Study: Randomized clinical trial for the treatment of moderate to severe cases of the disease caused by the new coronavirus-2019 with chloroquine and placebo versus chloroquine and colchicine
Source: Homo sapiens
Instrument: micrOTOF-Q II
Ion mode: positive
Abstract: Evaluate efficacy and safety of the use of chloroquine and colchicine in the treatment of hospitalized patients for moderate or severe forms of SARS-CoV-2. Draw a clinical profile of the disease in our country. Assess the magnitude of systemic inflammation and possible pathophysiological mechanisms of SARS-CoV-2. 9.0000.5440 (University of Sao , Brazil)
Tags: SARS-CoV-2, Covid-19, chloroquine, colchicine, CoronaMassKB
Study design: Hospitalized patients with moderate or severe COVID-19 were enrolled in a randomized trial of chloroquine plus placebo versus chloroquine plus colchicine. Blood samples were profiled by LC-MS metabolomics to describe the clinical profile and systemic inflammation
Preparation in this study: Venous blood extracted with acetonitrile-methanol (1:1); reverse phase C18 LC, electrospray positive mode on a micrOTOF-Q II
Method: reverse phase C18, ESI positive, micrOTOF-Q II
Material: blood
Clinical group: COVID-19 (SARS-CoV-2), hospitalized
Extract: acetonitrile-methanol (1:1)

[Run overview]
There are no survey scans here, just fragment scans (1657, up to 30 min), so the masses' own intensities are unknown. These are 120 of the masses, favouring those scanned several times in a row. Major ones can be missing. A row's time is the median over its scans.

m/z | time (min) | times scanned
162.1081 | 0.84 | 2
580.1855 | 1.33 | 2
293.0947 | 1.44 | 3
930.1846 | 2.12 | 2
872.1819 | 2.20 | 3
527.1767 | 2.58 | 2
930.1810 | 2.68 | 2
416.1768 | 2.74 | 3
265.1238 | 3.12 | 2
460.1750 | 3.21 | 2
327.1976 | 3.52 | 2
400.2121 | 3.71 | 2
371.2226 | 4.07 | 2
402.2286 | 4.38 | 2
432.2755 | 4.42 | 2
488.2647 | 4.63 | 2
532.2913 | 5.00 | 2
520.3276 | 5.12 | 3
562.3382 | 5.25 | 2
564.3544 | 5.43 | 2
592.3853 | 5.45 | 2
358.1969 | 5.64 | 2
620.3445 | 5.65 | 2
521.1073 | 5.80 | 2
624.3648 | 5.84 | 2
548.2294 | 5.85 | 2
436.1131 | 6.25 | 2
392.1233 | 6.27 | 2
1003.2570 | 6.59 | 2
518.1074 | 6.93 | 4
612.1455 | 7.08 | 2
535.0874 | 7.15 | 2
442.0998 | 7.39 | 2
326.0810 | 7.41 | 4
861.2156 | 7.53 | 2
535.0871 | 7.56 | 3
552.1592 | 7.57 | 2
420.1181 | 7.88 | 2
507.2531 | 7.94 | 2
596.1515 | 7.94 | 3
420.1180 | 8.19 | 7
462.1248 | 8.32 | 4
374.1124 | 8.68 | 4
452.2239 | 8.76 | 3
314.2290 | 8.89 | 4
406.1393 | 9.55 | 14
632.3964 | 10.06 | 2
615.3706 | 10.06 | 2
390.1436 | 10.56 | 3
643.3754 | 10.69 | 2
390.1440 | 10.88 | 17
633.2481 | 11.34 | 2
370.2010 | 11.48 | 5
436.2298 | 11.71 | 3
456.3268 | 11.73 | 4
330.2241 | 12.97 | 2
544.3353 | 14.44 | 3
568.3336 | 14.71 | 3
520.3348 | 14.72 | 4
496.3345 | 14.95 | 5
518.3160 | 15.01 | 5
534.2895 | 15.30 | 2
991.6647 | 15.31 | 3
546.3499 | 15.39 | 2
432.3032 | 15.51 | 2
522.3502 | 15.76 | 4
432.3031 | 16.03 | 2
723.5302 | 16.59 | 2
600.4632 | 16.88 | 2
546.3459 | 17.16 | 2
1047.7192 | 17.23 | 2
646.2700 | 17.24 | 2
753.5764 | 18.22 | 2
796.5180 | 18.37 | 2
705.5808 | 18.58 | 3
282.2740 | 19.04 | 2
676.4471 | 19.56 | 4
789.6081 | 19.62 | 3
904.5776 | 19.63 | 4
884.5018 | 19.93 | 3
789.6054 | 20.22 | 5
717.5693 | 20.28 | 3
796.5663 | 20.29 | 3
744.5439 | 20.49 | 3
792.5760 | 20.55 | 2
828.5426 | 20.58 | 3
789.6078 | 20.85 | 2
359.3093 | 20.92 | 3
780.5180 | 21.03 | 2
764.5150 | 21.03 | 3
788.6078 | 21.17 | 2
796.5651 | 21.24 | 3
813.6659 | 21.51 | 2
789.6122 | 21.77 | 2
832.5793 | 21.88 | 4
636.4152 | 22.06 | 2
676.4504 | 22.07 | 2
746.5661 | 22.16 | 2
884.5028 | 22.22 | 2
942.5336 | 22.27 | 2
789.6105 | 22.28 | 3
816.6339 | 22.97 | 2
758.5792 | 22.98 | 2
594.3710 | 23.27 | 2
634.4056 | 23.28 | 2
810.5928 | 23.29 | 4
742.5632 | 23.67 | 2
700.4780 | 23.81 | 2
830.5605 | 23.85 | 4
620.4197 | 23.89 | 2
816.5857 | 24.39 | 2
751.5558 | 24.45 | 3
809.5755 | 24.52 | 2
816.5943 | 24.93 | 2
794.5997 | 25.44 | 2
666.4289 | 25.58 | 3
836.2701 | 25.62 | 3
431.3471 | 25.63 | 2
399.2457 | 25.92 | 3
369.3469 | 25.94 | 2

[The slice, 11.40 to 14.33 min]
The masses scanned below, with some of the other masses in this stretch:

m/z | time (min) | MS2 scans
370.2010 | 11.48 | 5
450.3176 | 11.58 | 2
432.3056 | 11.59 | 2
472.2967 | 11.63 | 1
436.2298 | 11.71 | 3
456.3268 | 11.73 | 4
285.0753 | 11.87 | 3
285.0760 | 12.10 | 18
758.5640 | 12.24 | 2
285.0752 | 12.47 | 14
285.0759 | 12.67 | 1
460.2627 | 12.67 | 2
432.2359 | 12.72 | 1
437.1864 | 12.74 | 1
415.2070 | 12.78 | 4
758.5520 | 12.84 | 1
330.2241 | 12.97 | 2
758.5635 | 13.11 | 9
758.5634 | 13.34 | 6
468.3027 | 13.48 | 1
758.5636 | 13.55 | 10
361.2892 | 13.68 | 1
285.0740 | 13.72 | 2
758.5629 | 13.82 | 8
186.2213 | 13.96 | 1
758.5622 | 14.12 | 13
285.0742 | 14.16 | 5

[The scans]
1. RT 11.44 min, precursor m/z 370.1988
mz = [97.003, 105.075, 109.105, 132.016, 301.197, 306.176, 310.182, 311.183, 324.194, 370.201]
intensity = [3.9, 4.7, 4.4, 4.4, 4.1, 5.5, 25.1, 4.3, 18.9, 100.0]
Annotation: Tentative composition C22H28NO4+.

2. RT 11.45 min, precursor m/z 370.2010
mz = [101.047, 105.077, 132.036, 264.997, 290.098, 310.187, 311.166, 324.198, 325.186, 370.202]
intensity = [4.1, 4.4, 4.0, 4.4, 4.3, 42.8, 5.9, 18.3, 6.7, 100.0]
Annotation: Tentative composition C22H28NO4+.

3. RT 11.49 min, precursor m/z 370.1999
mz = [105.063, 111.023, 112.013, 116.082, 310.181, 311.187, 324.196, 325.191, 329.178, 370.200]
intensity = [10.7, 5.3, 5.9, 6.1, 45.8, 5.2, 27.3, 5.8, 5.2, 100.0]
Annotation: Tentative composition C22H28NO4+. (p = 0.59).
Fragment ions:
310.181 C20H24NO2+ (loss of C2H4O2)
324.196 C21H26NO2+ (loss of CH2O2)
370.200 precursor

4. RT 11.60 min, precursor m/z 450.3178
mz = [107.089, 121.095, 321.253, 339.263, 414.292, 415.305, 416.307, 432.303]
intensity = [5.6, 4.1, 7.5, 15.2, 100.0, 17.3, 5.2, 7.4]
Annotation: The ion is C26H44NO5+. A better scan would help confirm this.

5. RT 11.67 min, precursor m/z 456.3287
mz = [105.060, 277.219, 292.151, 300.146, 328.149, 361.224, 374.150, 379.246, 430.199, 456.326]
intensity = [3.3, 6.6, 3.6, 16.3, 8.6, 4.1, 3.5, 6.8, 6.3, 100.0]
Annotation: Unassigned.

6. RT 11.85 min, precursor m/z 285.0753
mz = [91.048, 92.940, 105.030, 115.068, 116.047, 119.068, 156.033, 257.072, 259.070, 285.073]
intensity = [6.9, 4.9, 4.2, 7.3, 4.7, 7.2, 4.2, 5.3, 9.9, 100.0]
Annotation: Losses from the precursor: C5H7NO3 to 156.033. Small ions: 119.068 C5H11O3+.

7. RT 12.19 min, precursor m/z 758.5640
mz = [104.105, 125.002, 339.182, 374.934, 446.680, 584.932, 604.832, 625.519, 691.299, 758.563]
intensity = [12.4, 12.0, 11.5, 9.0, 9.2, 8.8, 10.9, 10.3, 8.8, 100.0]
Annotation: Tentative composition C42H81NO8P+.

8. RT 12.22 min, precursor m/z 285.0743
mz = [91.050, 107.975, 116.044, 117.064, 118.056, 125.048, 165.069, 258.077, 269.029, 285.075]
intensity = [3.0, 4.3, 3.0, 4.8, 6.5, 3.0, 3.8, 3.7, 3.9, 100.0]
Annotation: Small ions: 117.064 C4H9N2O2+.

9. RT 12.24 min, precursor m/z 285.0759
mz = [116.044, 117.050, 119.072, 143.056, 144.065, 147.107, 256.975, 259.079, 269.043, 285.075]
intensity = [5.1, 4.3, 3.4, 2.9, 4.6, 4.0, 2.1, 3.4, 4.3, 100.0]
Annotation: No annotation.

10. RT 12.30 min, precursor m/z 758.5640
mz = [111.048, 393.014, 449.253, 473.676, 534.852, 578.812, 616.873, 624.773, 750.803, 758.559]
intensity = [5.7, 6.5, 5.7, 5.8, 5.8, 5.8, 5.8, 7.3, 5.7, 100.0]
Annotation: Tentative composition C42H81NO8P+.

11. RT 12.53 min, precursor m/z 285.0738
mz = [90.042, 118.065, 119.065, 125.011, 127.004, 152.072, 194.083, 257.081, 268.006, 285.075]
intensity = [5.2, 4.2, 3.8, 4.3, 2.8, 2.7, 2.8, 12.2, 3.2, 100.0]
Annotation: Losses from the precursor: CO to 257.081. Formula candidates: C10H14N4O4P+, score 0.09.

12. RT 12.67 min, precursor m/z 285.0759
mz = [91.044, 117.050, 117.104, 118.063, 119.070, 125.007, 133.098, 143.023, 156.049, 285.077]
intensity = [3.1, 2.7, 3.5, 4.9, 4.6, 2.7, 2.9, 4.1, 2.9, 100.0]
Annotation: Tentative composition C16H14ClN2O+. A better scan would help confirm this.

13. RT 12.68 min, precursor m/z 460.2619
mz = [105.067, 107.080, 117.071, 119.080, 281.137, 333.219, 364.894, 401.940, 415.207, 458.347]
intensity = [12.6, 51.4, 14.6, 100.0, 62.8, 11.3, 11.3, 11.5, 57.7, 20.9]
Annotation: Losses from the precursor: C2H7N to 415.207. Formula candidates: C25H38N3O3S+, score 0.09.

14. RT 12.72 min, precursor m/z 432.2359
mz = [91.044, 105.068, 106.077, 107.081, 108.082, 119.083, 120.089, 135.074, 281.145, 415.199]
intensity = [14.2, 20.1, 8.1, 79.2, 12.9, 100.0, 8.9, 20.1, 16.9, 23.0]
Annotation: Tentative composition C24H34NO6+. Much of the strong signal is not assigned to this ion.

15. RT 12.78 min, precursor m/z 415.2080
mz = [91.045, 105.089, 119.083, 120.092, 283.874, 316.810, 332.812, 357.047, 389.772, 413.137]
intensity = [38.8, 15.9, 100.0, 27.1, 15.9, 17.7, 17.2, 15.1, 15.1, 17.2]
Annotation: Tentative composition C22H32NaO6+. Much of the strong signal is not assigned to this ion.

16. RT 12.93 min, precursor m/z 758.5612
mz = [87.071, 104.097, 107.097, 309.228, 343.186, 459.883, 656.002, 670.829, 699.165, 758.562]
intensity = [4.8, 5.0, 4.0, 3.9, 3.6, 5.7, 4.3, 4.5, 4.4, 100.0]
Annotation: Tentative composition C42H81NO8P+. A better scan would help confirm this.

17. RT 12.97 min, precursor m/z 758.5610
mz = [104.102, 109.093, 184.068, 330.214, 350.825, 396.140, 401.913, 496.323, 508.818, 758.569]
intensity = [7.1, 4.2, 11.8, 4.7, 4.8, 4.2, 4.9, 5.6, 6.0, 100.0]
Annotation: Tentative composition C42H81NO8P+. A better scan would help confirm this.

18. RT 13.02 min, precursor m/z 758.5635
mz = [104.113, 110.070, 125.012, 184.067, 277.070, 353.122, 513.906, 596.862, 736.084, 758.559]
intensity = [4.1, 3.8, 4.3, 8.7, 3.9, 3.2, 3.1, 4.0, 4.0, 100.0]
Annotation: Tentative composition C42H81NO8P+.

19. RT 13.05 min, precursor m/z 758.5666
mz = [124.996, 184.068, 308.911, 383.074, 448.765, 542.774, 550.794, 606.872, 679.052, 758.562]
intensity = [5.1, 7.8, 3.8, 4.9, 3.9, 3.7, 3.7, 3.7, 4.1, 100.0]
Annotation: Tentative composition C42H81NO8P+.

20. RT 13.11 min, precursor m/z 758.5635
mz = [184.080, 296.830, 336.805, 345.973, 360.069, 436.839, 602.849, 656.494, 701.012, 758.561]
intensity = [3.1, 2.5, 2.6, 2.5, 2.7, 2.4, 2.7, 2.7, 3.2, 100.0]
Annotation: Tentative composition C42H81NO8P+. A better scan would help confirm this.

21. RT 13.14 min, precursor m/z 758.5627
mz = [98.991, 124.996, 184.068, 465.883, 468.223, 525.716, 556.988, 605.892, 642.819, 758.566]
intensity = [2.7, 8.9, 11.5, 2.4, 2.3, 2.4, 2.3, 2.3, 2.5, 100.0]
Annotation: Tentative composition C42H81NO8P+.

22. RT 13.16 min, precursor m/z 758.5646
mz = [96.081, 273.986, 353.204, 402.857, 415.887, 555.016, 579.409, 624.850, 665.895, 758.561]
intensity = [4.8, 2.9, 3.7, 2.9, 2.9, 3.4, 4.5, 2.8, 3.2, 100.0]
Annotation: Tentative composition C42H81NO8P+.

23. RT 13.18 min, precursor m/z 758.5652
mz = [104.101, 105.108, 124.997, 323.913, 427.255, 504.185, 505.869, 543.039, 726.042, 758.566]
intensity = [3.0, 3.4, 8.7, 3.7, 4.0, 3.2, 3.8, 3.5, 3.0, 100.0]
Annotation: Tentative composition C42H81NO8P+.

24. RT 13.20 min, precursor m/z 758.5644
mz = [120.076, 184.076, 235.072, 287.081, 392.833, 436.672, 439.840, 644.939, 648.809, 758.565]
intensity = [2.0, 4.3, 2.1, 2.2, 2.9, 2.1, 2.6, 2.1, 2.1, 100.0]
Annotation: Tentative composition C42H81NO8P+.

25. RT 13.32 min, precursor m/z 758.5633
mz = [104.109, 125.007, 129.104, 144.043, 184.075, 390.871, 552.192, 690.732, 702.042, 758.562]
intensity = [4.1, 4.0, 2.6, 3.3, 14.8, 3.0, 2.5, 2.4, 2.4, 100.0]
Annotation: phosphatidylcholine; PC 34:2; C42H80NO8P; [M+H]+.

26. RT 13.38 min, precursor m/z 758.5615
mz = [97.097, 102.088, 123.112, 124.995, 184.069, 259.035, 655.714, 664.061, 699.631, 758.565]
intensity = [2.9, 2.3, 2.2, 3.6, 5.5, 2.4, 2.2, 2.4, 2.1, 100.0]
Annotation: Tentative composition C42H81NO8P+. A better scan would help confirm this.

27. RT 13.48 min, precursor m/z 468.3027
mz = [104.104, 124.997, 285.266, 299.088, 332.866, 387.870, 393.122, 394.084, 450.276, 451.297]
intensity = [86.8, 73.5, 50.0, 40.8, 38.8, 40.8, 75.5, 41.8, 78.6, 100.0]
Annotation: Tentative composition C22H47NO7P+. A better scan would help confirm this. Much of the strong signal is not assigned to this ion.

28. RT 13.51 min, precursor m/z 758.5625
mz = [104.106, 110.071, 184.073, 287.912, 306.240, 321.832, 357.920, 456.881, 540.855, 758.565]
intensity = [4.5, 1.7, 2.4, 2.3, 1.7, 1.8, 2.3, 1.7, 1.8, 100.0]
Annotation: [M+H]+ of PC 34:2, C42H80NO8P (rule-based lipid annotation). Only the total of carbons and double bonds is known.
Fragment ions:
104.106 C5H14NO+
306.240 C19H32NO2+
758.565 precursor

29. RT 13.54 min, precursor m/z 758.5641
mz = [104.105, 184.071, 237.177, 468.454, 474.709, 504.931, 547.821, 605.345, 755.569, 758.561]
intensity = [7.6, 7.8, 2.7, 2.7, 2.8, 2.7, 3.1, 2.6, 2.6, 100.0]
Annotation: Fragments are those of a phosphatidylcholine. Mass fits PC 34:2, C42H80NO8P, as [M+H]+.
Fragment ions:
184.071 C5H15NO4P+
468.454 C33H58N+
758.561 precursor

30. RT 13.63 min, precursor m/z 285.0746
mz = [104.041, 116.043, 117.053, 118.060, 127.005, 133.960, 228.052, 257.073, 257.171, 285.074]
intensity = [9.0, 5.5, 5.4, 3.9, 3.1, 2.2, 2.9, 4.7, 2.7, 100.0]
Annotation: Small ions: 117.053 C5H9O3+.

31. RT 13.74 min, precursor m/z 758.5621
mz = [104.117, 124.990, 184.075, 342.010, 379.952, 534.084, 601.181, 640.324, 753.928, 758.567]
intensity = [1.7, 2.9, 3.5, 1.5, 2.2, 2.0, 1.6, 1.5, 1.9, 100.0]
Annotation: Fragments are those of a phosphatidylcholine. Mass fits PC 34:2, C42H80NO8P, as [M+H]+.
Fragment ions:
184.075 C12H10NO+
758.567 precursor

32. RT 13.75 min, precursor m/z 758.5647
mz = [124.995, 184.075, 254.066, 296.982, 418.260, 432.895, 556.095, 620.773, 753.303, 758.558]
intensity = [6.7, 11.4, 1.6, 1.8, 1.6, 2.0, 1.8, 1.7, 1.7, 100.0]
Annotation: Fragments are those of a phosphatidylcholine. Mass fits PC 34:2, C42H80NO8P, as [M+H]+. Sum composition; the individual chains are not resolved.
Fragment ions:
184.075 C12H10NO+

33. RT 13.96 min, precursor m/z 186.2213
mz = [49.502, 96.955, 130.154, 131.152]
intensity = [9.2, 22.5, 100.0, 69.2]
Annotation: Tentative composition C12H28N+. Much of the strong signal is not assigned to this ion.

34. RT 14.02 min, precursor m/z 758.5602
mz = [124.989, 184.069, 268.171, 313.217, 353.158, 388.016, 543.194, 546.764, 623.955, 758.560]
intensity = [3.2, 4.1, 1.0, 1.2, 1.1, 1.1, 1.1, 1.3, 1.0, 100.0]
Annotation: Tentative composition C42H81NO8P+. A better scan would help confirm this.

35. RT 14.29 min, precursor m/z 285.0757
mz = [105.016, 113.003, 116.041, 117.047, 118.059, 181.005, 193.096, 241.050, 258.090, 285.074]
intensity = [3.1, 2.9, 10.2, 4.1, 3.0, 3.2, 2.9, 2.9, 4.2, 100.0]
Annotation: Unknown.

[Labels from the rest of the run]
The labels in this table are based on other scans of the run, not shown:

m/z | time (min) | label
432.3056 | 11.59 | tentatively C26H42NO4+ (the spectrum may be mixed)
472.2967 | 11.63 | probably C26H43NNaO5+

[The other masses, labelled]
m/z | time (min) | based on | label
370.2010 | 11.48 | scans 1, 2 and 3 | tentatively C22H28NO4+
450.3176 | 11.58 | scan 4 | probably C26H44NO5+
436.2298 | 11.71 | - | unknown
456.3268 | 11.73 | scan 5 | unknown
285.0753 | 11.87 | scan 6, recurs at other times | unknown (perhaps background, or a peak's tail)
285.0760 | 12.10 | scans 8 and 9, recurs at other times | unknown (perhaps background, or a peak's tail)
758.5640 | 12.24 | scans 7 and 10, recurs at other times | tentatively C42H81NO8P+ (perhaps background, or a peak's tail)
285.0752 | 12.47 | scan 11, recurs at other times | unknown (perhaps background, or a peak's tail)
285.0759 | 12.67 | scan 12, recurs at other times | tentatively C16H14ClN2O+ (perhaps background, or a peak's tail)
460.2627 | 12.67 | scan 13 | unknown
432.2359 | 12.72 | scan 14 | tentatively C24H34NO6+ (the spectrum may be mixed)
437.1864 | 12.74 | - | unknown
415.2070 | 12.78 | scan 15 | tentatively C22H32NaO6+ (the spectrum may be mixed)
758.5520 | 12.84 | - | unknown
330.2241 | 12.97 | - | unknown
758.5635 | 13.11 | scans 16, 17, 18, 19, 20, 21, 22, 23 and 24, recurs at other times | tentatively C42H81NO8P+ (perhaps background, or a peak's tail)
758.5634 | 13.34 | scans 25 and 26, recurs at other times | PC 34:2, C42H80NO8P [M+H]+ (perhaps background, or a peak's tail)
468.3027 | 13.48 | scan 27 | tentatively C22H47NO7P+ (the spectrum may be mixed)
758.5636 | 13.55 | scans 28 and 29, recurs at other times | PC 34:2, C42H80NO8P [M+H]+ (perhaps background, or a peak's tail)
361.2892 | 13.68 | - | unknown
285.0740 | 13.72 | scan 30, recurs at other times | unknown (perhaps background, or a peak's tail)
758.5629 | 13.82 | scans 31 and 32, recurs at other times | PC 34:2, C42H80NO8P [M+H]+ (perhaps background, or a peak's tail)
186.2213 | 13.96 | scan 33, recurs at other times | tentatively C12H28N+ (the spectrum may be mixed) (perhaps background, or a peak's tail)
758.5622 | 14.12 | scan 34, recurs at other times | tentatively C42H81NO8P+ (perhaps background, or a peak's tail)
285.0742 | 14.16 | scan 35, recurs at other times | unknown (perhaps background, or a peak's tail)